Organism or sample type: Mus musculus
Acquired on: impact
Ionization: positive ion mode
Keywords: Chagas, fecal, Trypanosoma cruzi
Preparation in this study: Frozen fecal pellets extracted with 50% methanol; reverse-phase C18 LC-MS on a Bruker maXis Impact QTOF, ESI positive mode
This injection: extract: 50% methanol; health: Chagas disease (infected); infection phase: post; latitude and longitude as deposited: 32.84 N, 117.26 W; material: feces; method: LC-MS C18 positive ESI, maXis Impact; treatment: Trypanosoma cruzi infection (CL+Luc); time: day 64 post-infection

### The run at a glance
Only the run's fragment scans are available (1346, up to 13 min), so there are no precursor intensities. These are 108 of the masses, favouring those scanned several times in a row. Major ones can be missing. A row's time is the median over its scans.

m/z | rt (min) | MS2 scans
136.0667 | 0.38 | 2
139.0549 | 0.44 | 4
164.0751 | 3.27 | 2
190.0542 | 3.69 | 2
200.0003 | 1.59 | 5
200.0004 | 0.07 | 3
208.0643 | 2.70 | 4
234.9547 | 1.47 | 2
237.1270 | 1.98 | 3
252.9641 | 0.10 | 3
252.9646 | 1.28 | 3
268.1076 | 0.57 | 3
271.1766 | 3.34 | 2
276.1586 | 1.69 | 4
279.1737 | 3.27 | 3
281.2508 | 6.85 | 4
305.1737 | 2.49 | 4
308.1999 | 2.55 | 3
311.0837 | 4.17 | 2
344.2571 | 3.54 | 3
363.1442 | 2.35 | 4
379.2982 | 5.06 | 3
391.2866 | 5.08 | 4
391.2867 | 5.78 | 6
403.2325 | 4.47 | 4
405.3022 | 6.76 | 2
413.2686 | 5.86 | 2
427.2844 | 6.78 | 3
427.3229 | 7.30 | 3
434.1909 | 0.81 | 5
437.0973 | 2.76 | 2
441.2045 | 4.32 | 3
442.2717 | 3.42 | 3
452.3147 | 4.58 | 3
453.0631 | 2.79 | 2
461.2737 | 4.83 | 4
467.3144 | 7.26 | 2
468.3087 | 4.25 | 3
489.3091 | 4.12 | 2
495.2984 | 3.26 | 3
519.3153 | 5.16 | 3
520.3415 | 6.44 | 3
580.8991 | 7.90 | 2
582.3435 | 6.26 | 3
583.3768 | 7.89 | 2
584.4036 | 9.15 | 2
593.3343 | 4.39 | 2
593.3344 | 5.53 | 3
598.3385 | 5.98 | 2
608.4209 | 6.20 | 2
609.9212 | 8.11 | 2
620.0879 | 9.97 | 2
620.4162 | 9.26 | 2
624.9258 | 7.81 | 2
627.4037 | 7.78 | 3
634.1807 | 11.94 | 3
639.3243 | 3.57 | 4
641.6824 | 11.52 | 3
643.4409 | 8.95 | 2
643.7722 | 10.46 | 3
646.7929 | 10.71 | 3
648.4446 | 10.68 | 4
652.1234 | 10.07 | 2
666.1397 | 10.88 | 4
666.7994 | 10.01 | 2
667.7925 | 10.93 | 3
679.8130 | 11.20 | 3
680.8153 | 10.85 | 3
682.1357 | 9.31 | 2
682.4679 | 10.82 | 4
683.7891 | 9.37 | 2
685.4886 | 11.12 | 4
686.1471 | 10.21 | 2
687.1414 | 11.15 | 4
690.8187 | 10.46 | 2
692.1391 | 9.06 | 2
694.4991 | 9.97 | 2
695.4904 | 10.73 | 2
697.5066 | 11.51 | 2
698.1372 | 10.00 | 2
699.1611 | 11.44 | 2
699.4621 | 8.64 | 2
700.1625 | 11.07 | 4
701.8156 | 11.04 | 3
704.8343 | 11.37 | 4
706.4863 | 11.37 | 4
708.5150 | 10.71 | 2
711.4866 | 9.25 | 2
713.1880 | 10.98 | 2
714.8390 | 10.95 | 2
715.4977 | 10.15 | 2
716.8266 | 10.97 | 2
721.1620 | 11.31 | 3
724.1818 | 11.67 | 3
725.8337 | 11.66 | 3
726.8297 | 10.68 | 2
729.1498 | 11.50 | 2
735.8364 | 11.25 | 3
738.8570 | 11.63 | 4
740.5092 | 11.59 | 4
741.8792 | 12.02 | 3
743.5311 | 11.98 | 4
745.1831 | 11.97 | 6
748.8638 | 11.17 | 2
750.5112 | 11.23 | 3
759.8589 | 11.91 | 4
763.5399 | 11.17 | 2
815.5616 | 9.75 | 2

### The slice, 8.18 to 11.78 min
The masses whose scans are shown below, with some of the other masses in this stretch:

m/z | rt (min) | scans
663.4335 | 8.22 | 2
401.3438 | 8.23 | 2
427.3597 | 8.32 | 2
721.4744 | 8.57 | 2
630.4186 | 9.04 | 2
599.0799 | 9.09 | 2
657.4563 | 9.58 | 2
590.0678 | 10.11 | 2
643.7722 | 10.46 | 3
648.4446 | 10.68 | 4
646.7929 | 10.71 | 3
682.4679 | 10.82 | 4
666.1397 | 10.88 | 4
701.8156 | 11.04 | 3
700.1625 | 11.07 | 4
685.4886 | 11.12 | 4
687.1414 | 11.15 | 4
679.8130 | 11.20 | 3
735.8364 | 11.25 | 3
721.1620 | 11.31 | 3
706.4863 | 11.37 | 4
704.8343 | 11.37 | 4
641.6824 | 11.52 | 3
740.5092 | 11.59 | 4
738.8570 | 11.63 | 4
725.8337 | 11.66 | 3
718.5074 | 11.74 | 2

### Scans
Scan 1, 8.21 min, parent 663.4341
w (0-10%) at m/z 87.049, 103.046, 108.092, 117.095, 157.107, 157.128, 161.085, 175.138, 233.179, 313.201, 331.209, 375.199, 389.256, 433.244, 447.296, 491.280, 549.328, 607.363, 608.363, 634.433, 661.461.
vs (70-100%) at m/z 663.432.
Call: No annotation.

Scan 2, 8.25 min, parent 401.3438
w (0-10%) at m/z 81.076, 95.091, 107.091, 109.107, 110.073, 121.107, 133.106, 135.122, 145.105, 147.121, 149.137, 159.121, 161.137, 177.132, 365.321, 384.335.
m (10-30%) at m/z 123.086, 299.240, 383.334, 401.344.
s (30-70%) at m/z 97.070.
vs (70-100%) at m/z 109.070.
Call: C27H45O2+; most likely C27H44O2 as [M+H]+. No structure assigned. Some main peaks are unassigned, so the spectrum may be mixed.

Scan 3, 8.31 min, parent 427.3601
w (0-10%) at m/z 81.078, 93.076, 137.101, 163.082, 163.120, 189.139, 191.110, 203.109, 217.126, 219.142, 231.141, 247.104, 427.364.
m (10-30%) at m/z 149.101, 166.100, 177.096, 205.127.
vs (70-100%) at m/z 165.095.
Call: The ion is C29H47O2+. This scan alone may not settle the call. Some main peaks are unassigned, so the spectrum may be mixed.

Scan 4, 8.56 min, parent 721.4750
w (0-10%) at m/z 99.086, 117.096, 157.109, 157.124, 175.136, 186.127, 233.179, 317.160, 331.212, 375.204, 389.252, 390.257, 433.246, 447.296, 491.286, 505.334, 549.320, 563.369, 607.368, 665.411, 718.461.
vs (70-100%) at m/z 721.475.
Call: Precursor loses C4H8 to 665.411.

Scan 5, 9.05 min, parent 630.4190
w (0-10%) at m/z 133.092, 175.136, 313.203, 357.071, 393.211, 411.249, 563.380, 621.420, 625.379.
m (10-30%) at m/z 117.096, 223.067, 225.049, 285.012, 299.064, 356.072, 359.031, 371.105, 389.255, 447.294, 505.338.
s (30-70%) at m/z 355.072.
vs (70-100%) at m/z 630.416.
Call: Likely siloxane background ion.

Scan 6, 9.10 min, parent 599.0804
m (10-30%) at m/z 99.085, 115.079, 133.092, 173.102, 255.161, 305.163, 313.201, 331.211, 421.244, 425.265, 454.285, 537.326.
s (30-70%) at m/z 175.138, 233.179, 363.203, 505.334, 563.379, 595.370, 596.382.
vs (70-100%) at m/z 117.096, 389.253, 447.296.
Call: Not annotated.

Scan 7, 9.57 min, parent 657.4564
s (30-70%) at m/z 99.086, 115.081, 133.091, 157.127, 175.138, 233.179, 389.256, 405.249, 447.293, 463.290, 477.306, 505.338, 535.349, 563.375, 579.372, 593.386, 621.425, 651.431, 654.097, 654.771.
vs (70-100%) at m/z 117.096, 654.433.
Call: Best ion formula, uncertain: C34H66NaO10+. This spectrum alone may not be enough to confirm it. Some main peaks are unassigned, so the spectrum may be mixed.

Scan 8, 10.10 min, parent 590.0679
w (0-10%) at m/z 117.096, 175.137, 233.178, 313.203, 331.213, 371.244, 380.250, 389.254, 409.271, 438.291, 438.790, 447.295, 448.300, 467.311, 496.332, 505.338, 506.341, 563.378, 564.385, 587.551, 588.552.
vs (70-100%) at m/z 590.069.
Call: Likely inorganic or metal-containing ion. This scan alone may not settle the call.

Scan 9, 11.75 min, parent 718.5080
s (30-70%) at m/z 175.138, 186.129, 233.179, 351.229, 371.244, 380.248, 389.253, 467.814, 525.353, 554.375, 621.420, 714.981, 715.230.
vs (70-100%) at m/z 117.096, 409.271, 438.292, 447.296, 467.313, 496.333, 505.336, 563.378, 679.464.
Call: Candidate ion formulas, none certain: C38H73NO9P+, score 0.18.

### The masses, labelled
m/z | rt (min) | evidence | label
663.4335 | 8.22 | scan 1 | unlabelled
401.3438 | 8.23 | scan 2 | probably C27H44O2 [M+H]+ (the spectrum may be mixed)
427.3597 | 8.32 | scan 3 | probably C29H47O2+ (the spectrum may be mixed)
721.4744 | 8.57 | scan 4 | unlabelled
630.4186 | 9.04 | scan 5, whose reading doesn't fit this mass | unlabelled
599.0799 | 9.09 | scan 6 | unlabelled
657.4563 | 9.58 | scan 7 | tentatively C34H66NaO10+ (the spectrum may be mixed), in a PEG-type series, so probably a contaminant
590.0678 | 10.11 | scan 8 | probably an inorganic or metal-containing ion
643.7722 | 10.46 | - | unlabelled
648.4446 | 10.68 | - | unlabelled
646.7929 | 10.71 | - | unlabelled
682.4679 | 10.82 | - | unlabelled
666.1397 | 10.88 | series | probably a PEG-type polymer or detergent, one of a series 44.026 Da apart in neutral mass
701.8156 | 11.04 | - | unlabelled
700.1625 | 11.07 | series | probably a PEG-type polymer or detergent, one of a series 44.026 Da apart in neutral mass
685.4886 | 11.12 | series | probably a PEG-type polymer or detergent, one of a series 44.026 Da apart in neutral mass
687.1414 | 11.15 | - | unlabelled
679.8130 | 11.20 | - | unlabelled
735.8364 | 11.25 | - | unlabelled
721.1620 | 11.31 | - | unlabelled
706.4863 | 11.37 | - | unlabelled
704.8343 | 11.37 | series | probably a PEG-type polymer or detergent, one of a series 44.026 Da apart in neutral mass
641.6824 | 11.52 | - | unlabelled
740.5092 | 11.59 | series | probably a PEG-type polymer or detergent, one of a series 44.026 Da apart in neutral mass
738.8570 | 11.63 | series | probably a PEG-type polymer or detergent, one of a series 44.026 Da apart in neutral mass
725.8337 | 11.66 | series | probably a PEG-type polymer or detergent, one of a series 44.026 Da apart in neutral mass
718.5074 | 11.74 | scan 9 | unlabelled